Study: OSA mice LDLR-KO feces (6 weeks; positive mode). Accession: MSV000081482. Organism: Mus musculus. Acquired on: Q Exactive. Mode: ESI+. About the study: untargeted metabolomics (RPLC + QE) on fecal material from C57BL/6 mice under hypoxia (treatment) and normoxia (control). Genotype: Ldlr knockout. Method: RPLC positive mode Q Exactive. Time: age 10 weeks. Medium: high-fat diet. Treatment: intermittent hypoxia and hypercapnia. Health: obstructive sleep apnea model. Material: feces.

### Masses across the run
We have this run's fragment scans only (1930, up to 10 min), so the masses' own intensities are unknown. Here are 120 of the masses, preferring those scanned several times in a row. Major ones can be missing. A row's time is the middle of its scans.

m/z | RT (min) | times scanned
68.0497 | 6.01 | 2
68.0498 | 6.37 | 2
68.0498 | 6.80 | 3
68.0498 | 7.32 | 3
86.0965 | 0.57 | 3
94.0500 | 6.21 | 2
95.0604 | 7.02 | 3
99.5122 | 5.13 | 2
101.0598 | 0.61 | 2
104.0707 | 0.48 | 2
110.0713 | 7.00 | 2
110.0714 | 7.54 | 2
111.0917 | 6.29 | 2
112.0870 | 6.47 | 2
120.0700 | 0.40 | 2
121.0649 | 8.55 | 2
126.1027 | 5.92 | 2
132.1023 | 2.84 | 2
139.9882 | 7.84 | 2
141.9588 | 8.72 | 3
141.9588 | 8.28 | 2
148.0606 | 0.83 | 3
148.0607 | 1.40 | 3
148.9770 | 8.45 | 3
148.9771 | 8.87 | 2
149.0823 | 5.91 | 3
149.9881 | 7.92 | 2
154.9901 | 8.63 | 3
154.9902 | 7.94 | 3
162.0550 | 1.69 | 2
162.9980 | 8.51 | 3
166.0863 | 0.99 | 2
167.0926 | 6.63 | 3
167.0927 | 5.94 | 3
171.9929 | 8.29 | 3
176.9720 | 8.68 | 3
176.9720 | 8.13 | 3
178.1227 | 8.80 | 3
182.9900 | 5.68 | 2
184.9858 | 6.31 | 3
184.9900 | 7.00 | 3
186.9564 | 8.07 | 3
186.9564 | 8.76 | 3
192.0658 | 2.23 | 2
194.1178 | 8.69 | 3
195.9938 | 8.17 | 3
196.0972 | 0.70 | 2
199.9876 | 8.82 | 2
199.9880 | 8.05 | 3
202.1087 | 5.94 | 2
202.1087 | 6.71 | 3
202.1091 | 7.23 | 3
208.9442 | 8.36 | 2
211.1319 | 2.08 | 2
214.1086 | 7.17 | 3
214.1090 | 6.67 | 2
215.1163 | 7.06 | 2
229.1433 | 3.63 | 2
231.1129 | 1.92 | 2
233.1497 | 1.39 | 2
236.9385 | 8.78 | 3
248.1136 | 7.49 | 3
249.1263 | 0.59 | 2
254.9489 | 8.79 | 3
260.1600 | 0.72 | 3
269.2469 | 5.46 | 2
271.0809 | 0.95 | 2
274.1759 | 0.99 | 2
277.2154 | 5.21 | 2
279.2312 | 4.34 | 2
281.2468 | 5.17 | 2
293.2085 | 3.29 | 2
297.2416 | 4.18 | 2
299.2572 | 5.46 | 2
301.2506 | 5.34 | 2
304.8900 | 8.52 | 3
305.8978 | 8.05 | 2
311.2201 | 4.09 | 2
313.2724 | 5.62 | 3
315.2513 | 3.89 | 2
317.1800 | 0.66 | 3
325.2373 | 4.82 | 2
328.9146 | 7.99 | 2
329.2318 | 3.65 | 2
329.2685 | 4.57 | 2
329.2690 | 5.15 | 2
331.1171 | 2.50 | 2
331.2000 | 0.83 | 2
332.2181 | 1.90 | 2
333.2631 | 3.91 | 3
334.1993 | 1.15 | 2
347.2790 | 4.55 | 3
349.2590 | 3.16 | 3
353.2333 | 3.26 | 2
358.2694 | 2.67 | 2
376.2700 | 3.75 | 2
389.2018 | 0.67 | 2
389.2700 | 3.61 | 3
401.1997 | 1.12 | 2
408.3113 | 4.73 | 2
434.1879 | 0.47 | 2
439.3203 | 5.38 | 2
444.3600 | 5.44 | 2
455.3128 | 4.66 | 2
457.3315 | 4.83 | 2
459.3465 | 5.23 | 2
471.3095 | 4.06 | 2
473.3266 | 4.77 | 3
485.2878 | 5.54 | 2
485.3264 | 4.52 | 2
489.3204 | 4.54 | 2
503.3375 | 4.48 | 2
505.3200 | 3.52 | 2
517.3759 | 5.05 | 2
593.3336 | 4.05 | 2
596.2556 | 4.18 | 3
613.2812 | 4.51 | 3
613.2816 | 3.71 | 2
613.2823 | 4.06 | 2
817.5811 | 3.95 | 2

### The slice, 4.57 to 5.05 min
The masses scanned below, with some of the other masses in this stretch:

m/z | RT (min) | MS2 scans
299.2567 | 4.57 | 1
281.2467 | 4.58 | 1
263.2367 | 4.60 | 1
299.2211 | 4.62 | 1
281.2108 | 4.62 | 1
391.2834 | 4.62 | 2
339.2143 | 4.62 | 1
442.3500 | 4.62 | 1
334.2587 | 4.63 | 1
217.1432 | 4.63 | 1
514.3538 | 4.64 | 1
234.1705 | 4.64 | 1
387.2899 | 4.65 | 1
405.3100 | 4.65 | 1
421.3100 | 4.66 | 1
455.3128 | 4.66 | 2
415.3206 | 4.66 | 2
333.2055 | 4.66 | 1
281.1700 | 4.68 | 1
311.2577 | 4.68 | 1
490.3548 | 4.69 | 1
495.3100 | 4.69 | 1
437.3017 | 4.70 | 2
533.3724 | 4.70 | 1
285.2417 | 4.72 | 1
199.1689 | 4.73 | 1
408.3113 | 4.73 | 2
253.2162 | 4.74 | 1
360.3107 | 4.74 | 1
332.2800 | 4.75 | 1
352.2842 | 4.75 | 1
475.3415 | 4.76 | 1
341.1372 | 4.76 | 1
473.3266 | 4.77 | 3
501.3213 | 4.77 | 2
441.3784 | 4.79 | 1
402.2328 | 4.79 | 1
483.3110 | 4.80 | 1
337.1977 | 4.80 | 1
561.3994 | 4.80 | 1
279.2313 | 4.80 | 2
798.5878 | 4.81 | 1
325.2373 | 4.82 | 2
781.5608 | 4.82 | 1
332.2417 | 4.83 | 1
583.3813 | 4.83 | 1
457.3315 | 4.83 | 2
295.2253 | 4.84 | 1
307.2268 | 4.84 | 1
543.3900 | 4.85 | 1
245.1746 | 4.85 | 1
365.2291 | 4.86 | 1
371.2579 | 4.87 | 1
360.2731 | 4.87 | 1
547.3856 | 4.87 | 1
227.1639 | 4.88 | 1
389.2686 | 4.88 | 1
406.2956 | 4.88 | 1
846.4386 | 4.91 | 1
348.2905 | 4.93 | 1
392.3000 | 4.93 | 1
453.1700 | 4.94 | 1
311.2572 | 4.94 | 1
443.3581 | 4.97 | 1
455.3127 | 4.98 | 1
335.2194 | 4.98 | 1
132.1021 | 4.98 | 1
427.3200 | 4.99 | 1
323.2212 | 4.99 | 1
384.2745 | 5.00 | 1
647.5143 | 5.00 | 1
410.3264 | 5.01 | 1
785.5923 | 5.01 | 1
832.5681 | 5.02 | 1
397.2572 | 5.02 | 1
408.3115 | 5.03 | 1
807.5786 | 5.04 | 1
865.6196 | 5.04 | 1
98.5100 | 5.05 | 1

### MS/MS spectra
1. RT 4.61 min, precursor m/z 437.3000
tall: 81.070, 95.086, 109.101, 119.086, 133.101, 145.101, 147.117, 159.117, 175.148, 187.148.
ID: Best ion formula, uncertain: C27H42NaO3+. Another ion of the same compound would help confirm this.
Fragment ions: 81.070: C6H9+ | 95.086: C7H11+ | 109.101: C8H13+ | 119.086: C9H11+ | 133.101: C10H13+ | 145.101: C11H13+ | 147.117: C11H15+ | 159.117: C12H15+ | 175.148: C13H19+ | 187.148: C14H19+

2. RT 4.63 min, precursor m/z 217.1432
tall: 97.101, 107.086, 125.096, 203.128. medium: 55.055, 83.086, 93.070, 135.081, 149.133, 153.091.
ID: Tentatively Dimethyl azelate, COC(=O)CCCCCCCC(=O)OC (C11H20O4, [M+H]+).
Fragment ions: 55.055: C4H7+ | 83.086: C6H11+ | 93.070: C7H9+ | 97.101: C7H13+ | 107.086: C8H11+ | 125.096: C8H13O+ (loss of C3H8O3) | 135.081: C9H11O+ | 153.091: C9H13O2+ | 203.128: C10H19O4+ (loss of CH2)
Possible structures for C11H20O4 [M+H]+ (probability): Dimethyl azelate, COC(=O)CCCCCCCC(=O)OC (70%) | 10-Methoxy-10-oxodecanoic acid, COC(=O)CCCCCCCCC(=O)O (4%) | something else (26%)

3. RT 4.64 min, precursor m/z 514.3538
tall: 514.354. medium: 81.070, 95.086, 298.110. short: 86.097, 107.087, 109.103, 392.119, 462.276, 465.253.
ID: Ion formula C31H48NO5+; adduct and structure open. Another ion of the same compound would help confirm this.

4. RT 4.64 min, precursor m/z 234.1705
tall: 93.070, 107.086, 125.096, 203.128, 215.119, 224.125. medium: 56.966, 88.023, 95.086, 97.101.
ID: Appears at about the same time as scan 2, and together they fit one molecule, C11H20O4, as [M+H]+ there and [M+NH4]+ here. So this ion is probably C11H24NO4+.
Fragment ions: 93.070: C7H9+ | 95.086: C7H11+ | 97.101: C7H13+ | 107.086: C8H11+ | 125.096: C8H13O+ | 203.128: C10H19O4+ (loss of CH5N)

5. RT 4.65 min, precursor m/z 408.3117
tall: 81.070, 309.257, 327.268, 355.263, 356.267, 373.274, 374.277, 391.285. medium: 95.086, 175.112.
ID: Formula C24H38O4, ion [M+NH4]+. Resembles 12-Ketolithocholic acid (CC(CCC(=O)O)C1CCC2C3CCC4CC(O)CCC4(C)C3CC(=O)C12C) but not peak for peak; possibly an isomer.
Fragment ions: 81.070: C6H9+ | 95.086: C7H11+ | 309.257: C23H33+ | 355.263: C24H35O2+ (loss of 2 H2O + NH3) | 373.274: C24H37O3+ (loss of H2O + NH3) | 391.285: C24H39O4+ (loss of NH3)

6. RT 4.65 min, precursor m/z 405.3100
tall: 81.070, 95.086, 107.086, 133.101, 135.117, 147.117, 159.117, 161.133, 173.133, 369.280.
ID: Small ions: 173.133 C13H17+, 161.133 C12H17+, 159.117 C12H15+, 147.117 C11H15+, 135.117 C10H15+, 133.101 C10H13+, 107.086 C8H11+, 95.086 C7H11+, 81.070 C6H9+. No formula scored well. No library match.

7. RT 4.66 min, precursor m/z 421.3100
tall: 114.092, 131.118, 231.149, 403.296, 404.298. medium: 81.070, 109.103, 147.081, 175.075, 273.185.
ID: Small ions: 81.070 C6H9+. No formula scored well. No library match.

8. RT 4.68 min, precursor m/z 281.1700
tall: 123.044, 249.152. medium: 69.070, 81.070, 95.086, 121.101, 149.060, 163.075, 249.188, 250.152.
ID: Best ion formula, uncertain: C14H26NaO4+. The call may need more than this one scan.
Fragment ions: 69.070: C5H9+ | 81.070: C6H9+ | 95.086: C7H11+ | 123.044: C7H7O2+

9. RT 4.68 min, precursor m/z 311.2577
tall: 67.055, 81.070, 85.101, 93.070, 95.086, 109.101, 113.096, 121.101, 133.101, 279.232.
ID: Ion formula C19H35O3+; adduct and structure open.
Fragment ions: 67.055: C5H7+ | 81.070: C6H9+ | 85.101: C6H13+ | 93.070: C7H9+ | 95.086: C7H11+ | 109.101: C8H13+ | 113.096: C7H13O+ | 133.101: C10H13+ | 279.232: C18H31O2+ (loss of CH4O)

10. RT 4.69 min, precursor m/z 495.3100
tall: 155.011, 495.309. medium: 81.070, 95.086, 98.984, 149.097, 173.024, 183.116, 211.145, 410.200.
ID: Small ions: 95.086 C7H11+, 81.070 C6H9+. No formula scored well. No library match.

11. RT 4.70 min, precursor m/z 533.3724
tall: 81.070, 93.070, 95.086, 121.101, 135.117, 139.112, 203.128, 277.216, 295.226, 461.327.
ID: Small ions: 135.117 C10H15+, 95.086 C7H11+, 93.070 C7H9+, 81.070 C6H9+. Ranked ion formulas (unconfirmed): C28H53O9+, score 0.17. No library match.

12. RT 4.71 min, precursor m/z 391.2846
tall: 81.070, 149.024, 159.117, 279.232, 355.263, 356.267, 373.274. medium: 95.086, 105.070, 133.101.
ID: Ion formula C24H39O4+; adduct and structure open. Class: Steroids and steroid derivatives.
Fragment ions: 81.070: C6H9+ | 95.086: C7H11+ | 105.070: C8H9+ | 133.101: C10H13+ | 149.024: C8H5O3+ | 159.117: C12H15+ | 279.232: C18H31O2+ | 355.263: C24H35O2+ (loss of 2 H2O) | 373.274: C24H37O3+ (loss of H2O)

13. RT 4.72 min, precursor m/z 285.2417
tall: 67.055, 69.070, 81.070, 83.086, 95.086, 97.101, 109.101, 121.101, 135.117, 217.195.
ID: Ion formula C17H33O3+; adduct and structure open.
Fragment ions: 67.055: C5H7+ | 69.070: C5H9+ | 81.070: C6H9+ | 83.086: C6H11+ | 95.086: C7H11+ | 97.101: C7H13+ | 109.101: C8H13+ | 135.117: C10H15+ | 217.195: C16H25+

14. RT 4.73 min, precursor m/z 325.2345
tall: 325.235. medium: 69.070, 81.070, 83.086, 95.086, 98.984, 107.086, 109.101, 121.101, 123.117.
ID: Small ions: 123.117 C9H15+, 109.101 C8H13+, 107.086 C8H11+, 95.086 C7H11+, 83.086 C6H11+, 81.070 C6H9+, 69.070 C5H9+. No formula scored well. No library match.

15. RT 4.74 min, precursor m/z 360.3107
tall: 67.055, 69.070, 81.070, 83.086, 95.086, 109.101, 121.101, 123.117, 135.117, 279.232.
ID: Ion C20H42NO4+, likely [M+NH4]+ of C20H38O4; structure open.
Fragment ions: 67.055: C5H7+ | 69.070: C5H9+ | 81.070: C6H9+ | 83.086: C6H11+ | 95.086: C7H11+ | 109.101: C8H13+ | 123.117: C9H15+ | 135.117: C10H15+ | 279.232: C18H31O2+

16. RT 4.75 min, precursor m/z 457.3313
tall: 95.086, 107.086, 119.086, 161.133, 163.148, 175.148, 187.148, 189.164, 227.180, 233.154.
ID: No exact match. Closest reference: Betulonic acid, C=C(C)C1CCC2(C(=O)O)CCC3(C)C(CCC4C5(C)CCC(=O)C(C)(C)C5CCC43C)C12 ([M+H]+ 455.3520), shifted by +1.9793 (+O -CH2). So [M+H]+ of C29H44O4. The formula is firmer than the structure.
Fragment ions: 95.086: C7H11+ | 107.086: C8H11+ | 119.086: C9H11+ | 161.133: C12H17+ | 163.148: C12H19+ | 175.148: C13H19+ | 187.148: C14H19+ | 189.164: C14H21+ | 233.154: C15H21O2+

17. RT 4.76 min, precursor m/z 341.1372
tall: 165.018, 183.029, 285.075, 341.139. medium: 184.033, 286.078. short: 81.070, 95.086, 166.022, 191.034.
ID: [M+H]+ of C20H20O5; probably 6-Prenylnaringenin, CC(C)=CCc1c(O)cc2c(c1O)C(=O)CC(c1ccc(O)cc1)O2 or a near isomer. Class: Flavonoids.
Fragment ions: 81.070: C6H9+ | 95.086: C7H11+ | 165.018: C8H5O4+ | 183.029: C8H7O5+ | 191.034: C10H7O4+ | 285.075: C16H13O5+ (loss of C4H8) | 341.139: precursor

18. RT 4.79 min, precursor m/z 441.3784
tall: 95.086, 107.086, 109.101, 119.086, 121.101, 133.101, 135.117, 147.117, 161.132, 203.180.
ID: Ranked ion formulas (unconfirmed): C24H49N4O3+, score 0.70. If right, neutral C24H48N4O3, [M+H]+. Under C24H49N4O3+: peaks explained: 203.180 C15H23+, 161.132 C12H17+, 147.117 C11H15+, 135.117 C10H15+, 133.101 C10H13+, 119.086 C9H11+, 109.101 C8H13+, 107.086 C8H11+, 95.086 C7H11+. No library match.

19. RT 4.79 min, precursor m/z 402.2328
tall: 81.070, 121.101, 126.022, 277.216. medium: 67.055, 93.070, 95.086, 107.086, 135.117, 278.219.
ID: A weak lead: FA 18:3;O amide of taurine, C20H35NO5S, [M+H]+.
Fragment ions: 67.055: C5H7+ | 81.070: C6H9+ | 93.070: C7H9+ | 95.086: C7H11+ | 107.086: C8H11+ | 126.022: C2H8NO3S+ | 135.117: C10H15+ | 277.216: C18H29O2+

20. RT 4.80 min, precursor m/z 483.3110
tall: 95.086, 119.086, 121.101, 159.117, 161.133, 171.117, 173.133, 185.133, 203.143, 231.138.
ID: Best ion formula, uncertain: C28H44NaO5+. Another ion of the same compound would help confirm this.
Fragment ions: 95.086: C7H11+ | 119.086: C9H11+ | 159.117: C12H15+ | 161.133: C12H17+ | 171.117: C13H15+ | 173.133: C13H17+ | 185.133: C14H17+ | 203.143: C14H19O+ | 231.138: C15H19O2+

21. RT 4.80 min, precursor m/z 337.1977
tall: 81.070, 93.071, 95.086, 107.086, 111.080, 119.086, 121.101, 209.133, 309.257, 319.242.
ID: Small ions: 119.086 C9H11+, 107.086 C8H11+, 95.086 C7H11+, 93.071 C7H9+, 81.070 C6H9+. No formula scored well. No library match.

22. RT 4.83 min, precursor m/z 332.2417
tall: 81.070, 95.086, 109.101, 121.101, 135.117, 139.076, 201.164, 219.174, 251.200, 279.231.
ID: Ion C17H34NO5+, likely [M+NH4]+ of C17H30O5; structure open. A better scan would help confirm this.
Fragment ions: 81.070: C6H9+ | 95.086: C7H11+ | 109.101: C8H13+ | 135.117: C10H15+ | 139.076: C8H11O2+ | 201.164: C15H21+ | 219.174: C15H23O+ | 251.200: C16H27O2+

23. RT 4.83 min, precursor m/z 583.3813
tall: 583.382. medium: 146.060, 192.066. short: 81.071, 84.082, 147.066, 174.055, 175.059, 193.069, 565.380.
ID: Small ions: 84.082 C5H10N+, 81.071 C6H9+. No formula scored well. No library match.

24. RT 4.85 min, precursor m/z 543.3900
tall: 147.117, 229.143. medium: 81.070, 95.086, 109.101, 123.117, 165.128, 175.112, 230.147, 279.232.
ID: Ion C30H55O8+, likely [M+H]+ of C30H54O8; structure open.
Fragment ions: 81.070: C6H9+ | 95.086: C7H11+ | 109.101: C8H13+ | 123.117: C9H15+ | 147.117: C11H15+ | 165.128: C11H17O+ | 175.112: C12H15O+ | 229.143: C12H21O4+ | 279.232: C18H31O2+

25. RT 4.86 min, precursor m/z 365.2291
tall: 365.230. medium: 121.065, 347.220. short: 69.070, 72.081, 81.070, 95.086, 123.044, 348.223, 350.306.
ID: Ion C19H34NaO5+, likely [M+Na]+ of C19H34O5; structure open.
Fragment ions: 69.070: C5H9+ | 81.070: C6H9+ | 95.086: C7H11+ | 121.065: C8H9O+ | 123.044: C7H7O2+ | 347.220: C19H32NaO4+ (loss of H2O) | 365.230: precursor

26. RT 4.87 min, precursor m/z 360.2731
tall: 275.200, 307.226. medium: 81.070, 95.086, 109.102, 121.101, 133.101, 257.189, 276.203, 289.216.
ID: Comes out with scan 25, and the two masses fit one molecule, C19H34O5, as [M+Na]+ there and [M+NH4]+ here. A weak lead: FA 18:2;O3 methyl ester, C19H34O5, [M+NH4]+.
Fragment ions: 81.070: C6H9+ | 95.086: C7H11+ | 109.102: C8H13+ | 133.101: C10H13+ | 257.189: C18H25O+ | 275.200: C18H27O2+ | 289.216: C19H29O2+ | 307.226: C19H31O3+ (loss of 2 H2O + NH3)

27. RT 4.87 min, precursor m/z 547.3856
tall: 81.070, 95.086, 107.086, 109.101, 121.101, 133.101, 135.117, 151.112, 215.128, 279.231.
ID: Small ions: 135.117 C10H15+, 133.101 C10H13+, 109.101 C8H13+, 107.086 C8H11+, 95.086 C7H11+, 81.070 C6H9+. Ranked ion formulas (unconfirmed): C29H55O9+, score 0.36. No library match.

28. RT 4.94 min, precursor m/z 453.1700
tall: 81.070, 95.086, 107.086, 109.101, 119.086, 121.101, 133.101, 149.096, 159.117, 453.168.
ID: Small ions: 159.117 C12H15+, 133.101 C10H13+, 119.086 C9H11+, 109.101 C8H13+, 107.086 C8H11+, 95.086 C7H11+, 81.070 C6H9+. Ranked ion formulas (unconfirmed): C17H29N2O12+, score 0.14. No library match.

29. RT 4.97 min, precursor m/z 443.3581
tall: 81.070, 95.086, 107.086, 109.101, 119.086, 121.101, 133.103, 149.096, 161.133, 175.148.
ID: Ranked ion formulas (unconfirmed): C23H47N4O4+, score 0.79. If right, neutral C23H46N4O4, [M+H]+. Under C23H47N4O4+: fragments: 175.148 C13H19+, 161.133 C12H17+, 149.096 C10H13O+, 119.086 C9H11+, 109.101 C8H13+, 107.086 C8H11+, 95.086 C7H11+, 81.070 C6H9+. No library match.

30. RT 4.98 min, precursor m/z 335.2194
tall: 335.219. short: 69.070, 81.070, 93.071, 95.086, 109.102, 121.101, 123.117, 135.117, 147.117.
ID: Ion C18H32NaO4+, likely [M+Na]+ of C18H32O4; structure open.
Fragment ions: 69.070: C5H9+ | 81.070: C6H9+ | 93.071: C7H9+ | 95.086: C7H11+ | 109.102: C8H13+ | 123.117: C9H15+ | 135.117: C10H15+ | 147.117: C11H15+ | 335.219: precursor

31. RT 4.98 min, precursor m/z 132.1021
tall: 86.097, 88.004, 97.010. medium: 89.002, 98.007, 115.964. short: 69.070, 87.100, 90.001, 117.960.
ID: Ion C6H14NO2+, likely [M+H]+ of C6H13NO2; structure open. Much of the strong signal is not assigned to this ion.

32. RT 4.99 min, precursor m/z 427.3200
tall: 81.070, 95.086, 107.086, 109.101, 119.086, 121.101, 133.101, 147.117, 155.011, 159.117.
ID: Small ions: 159.117 C12H15+, 147.117 C11H15+, 133.101 C10H13+, 119.086 C9H11+, 109.101 C8H13+, 107.086 C8H11+, 95.086 C7H11+, 81.070 C6H9+. No formula scored well. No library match.

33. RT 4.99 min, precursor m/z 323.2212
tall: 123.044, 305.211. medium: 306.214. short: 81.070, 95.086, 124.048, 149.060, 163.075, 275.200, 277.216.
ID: Ion formula C19H31O4+; adduct and structure open.
Fragment ions: 81.070: C6H9+ | 95.086: C7H11+ | 123.044: C7H7O2+ | 163.075: C10H11O2+ | 277.216: C18H29O2+ (loss of CH2O2) | 305.211: C19H29O3+ (loss of H2O)

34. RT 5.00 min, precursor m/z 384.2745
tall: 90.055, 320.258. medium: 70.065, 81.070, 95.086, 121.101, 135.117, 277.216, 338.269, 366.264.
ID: Ion C21H38NO5+, likely [M+H]+ of C21H37NO5; structure open.
Fragment ions: 70.065: C4H8N+ | 81.070: C6H9+ | 90.055: C3H8NO2+ | 95.086: C7H11+ | 135.117: C10H15+ | 277.216: C18H29O2+ | 320.258: C20H34NO2+ (loss of CH2O2 + H2O) | 338.269: C20H36NO3+ (loss of CH2O2) | 366.264: C21H36NO4+ (loss of H2O)

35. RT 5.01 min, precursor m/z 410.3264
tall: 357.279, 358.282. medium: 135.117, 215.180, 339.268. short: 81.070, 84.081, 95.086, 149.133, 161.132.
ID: Ion formula C24H44NO4+; adduct and structure open.
Fragment ions: 81.070: C6H9+ | 95.086: C7H11+ | 135.117: C10H15+ | 149.133: C11H17+ | 161.132: C12H17+ | 215.180: C16H23+ | 339.268: C24H35O+ | 357.279: C24H37O2+ (loss of 2 H2O + NH3)

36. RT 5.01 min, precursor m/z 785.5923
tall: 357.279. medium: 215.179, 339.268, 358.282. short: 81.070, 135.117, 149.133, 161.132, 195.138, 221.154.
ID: Ion formula C48H81O8+; adduct and structure open.
Fragment ions: 81.070: C6H9+ | 135.117: C10H15+ | 149.133: C11H17+ | 161.132: C12H17+ | 195.138: C12H19O2+ | 215.179: C16H23+ | 221.154: C14H21O2+ | 339.268: C24H35O+ | 357.279: C24H37O2+
Possible structures for C24H40O4 [2M+H]+ (probability): ChenoDeoxyCholic acid, CC(CCC(=O)O)C1CCC2C3C(O)CC4CC(O)CCC4(C)C3CCC12C (26%) | Deoxycholic acid, CC(CCC(=O)O)C1CCC2C3CCC4CC(O)CCC4(C)C3CC(O)C12C (19%) | Hyodeoxycholic acid, CC(CCC(=O)O)C1CCC2C3CC(O)C4CC(O)CCC4(C)C3CCC12C (11%) | CC(CCC(=O)O)C1CCC2C3CCC4CC(O)CCC4(C)C3C(O)CC12C (8%) | 1beta,3alpha-Dihydroxy-5beta-cholan-24-oic Acid, CC(CCC(=O)O)C1CCC2C3CCC4CC(O)CC(O)C4(C)C3CCC12C (8%) | something else (28%)

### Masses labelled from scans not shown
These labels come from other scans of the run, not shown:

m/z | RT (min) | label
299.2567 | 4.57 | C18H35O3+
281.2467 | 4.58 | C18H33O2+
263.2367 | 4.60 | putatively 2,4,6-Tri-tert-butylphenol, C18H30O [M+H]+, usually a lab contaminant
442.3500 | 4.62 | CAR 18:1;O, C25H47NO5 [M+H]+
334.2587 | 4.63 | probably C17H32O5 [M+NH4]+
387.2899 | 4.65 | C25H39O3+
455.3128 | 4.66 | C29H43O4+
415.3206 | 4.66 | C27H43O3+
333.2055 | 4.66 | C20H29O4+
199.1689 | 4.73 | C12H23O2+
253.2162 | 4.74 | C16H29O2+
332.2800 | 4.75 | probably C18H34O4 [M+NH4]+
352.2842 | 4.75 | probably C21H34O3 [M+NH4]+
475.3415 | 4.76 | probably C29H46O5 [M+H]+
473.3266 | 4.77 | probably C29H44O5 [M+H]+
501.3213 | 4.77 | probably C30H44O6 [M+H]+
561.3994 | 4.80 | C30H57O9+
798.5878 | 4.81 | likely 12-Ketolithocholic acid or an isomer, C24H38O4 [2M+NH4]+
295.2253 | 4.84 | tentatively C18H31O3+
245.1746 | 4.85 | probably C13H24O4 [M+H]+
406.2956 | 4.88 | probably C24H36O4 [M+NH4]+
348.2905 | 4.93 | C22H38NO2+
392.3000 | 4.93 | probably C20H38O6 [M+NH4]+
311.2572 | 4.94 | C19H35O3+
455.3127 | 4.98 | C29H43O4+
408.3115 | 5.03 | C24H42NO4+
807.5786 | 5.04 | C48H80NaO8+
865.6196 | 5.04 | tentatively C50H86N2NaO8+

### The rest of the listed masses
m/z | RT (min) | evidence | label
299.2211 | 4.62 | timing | probably [M+H-H2O]+ of the molecule that gives 334.2587 (C17H32O5)
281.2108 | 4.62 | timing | probably [M+H-2H2O]+ of the molecule that gives 334.2587 (C17H32O5)
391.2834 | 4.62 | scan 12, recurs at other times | C24H39O4+ (perhaps background, or a peak's tail)
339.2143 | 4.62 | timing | probably [M+Na]+ of the molecule that gives 334.2587 (C17H32O5)
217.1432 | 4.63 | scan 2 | tentatively Dimethyl azelate, C11H20O4 [M+H]+
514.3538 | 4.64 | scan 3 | probably C31H48NO5+
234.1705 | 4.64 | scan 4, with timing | probably [M+NH4]+ of the molecule that gives 217.1432 (tentatively Dimethyl azelate)
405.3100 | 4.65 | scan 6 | not assigned
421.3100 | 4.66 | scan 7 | not assigned
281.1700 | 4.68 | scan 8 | tentatively C14H26NaO4+
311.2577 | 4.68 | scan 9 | C19H35O3+
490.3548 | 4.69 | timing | probably [M+NH4]+ of the molecule that gives 473.3266 (C29H44O5)
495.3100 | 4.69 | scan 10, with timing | probably [M+Na]+ of the molecule that gives 473.3266 (C29H44O5)
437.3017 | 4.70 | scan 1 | tentatively C27H42NaO3+
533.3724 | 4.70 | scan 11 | not assigned
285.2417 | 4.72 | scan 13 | C17H33O3+
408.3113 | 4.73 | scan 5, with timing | probably [M+NH4]+ of the molecule that gives 798.5878 (likely 12-Ketolithocholic acid or an isomer)
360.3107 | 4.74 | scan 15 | probably C20H38O4 [M+NH4]+
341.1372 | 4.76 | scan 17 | likely 6-Prenylnaringenin or an isomer, C20H20O5 [M+H]+
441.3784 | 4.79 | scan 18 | not assigned
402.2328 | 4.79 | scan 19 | tentatively FA 18:3;O amide of taurine, C20H35NO5S [M+H]+
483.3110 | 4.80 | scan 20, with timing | tentatively C28H44NaO5+, though it may just be [M+H-H2O]+ of the molecule that gives 501.3213 (C30H44O6)
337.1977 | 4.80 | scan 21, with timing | probably [M+Na]+ of the molecule that gives 332.2417 (C17H30O5)
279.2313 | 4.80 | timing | probably [M+H-2H2O]+ of the molecule that gives 332.2800 (C18H34O4)
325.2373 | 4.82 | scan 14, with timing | probably [M+H-H2O]+ of the molecule that gives 360.2731 (tentatively FA 18:2;O3 methyl ester)
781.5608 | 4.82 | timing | probably [2M+H]+ of the molecule that gives 798.5878 (likely 12-Ketolithocholic acid or an isomer)
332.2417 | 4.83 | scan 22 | probably C17H30O5 [M+NH4]+
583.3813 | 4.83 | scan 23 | not assigned
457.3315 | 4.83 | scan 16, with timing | probably [M+H-H2O]+ of the molecule that gives 475.3415 (C29H46O5)
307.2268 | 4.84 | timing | probably [M+H-2H2O]+ of the molecule that gives 360.2731 (tentatively FA 18:2;O3 methyl ester)
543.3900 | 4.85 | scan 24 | probably C30H54O8 [M+H]+
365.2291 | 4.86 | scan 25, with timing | probably [M+Na]+ of the molecule that gives 360.2731 (tentatively FA 18:2;O3 methyl ester)
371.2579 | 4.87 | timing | probably [M+H-H2O]+ of the molecule that gives 406.2956 (C24H36O4)
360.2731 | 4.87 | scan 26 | tentatively FA 18:2;O3 methyl ester, C19H34O5 [M+NH4]+
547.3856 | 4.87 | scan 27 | not assigned
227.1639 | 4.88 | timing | probably [M+H-H2O]+ of the molecule that gives 245.1746 (C13H24O4)
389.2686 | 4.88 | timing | probably [M+H]+ of the molecule that gives 406.2956 (C24H36O4)
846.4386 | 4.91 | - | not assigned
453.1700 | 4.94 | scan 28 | not assigned
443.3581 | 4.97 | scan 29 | not assigned
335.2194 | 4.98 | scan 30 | probably C18H32O4 [M+Na]+
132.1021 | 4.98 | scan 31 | probably C6H13NO2 [M+H]+ (the spectrum may be mixed)
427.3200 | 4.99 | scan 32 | not assigned
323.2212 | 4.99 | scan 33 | C19H31O4+
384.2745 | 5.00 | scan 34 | probably C21H37NO5 [M+H]+
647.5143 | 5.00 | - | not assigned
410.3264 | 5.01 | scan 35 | C24H44NO4+
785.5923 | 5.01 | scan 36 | C48H81O8+
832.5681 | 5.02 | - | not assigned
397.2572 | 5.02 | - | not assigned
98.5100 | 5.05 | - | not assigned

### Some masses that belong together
- At 4.63 min, 4 masses probably come from one molecule, C17H32O5: 334.2587 [M+NH4]+, 339.2143 [M+Na]+, 299.2211 [M+H-H2O]+ and 281.2108 [M+H-2H2O]+.
- At 4.63 min, 2 masses probably come from one molecule, tentatively Dimethyl azelate (C11H20O4): 217.1432 [M+H]+ and 234.1705 [M+NH4]+.
- At 4.75 min, 2 masses probably come from one molecule, C18H34O4: 332.2800 [M+NH4]+ and 279.2313 [M+H-2H2O]+.
- At 4.76 min, 2 masses probably come from one molecule, C29H46O5: 475.3415 [M+H]+ and 457.3315 [M+H-H2O]+.
- At 4.77 min, 3 masses probably come from one molecule, C29H44O5: 473.3266 [M+H]+, 495.3100 [M+Na]+ and 490.3548 [M+NH4]+.
- At 4.81 min, 3 masses probably come from one molecule, likely 12-Ketolithocholic acid or an isomer (C24H38O4): 798.5878 [2M+NH4]+, 408.3113 [M+NH4]+ and 781.5608 [2M+H]+.
- At 4.83 min, 2 masses probably come from one molecule, C17H30O5: 332.2417 [M+NH4]+ and 337.1977 [M+Na]+.
- At 4.85 min, 2 masses probably come from one molecule, C13H24O4: 245.1746 [M+H]+ and 227.1639 [M+H-H2O]+.
- At 4.87 min, 4 masses probably come from one molecule, tentatively FA 18:2;O3 methyl ester (C19H34O5): 360.2731 [M+NH4]+, 365.2291 [M+Na]+, 325.2373 [M+H-H2O]+ and 307.2268 [M+H-2H2O]+.
- At 4.88 min, 3 masses probably come from one molecule, C24H36O4: 406.2956 [M+NH4]+, 389.2686 [M+H]+ and 371.2579 [M+H-H2O]+.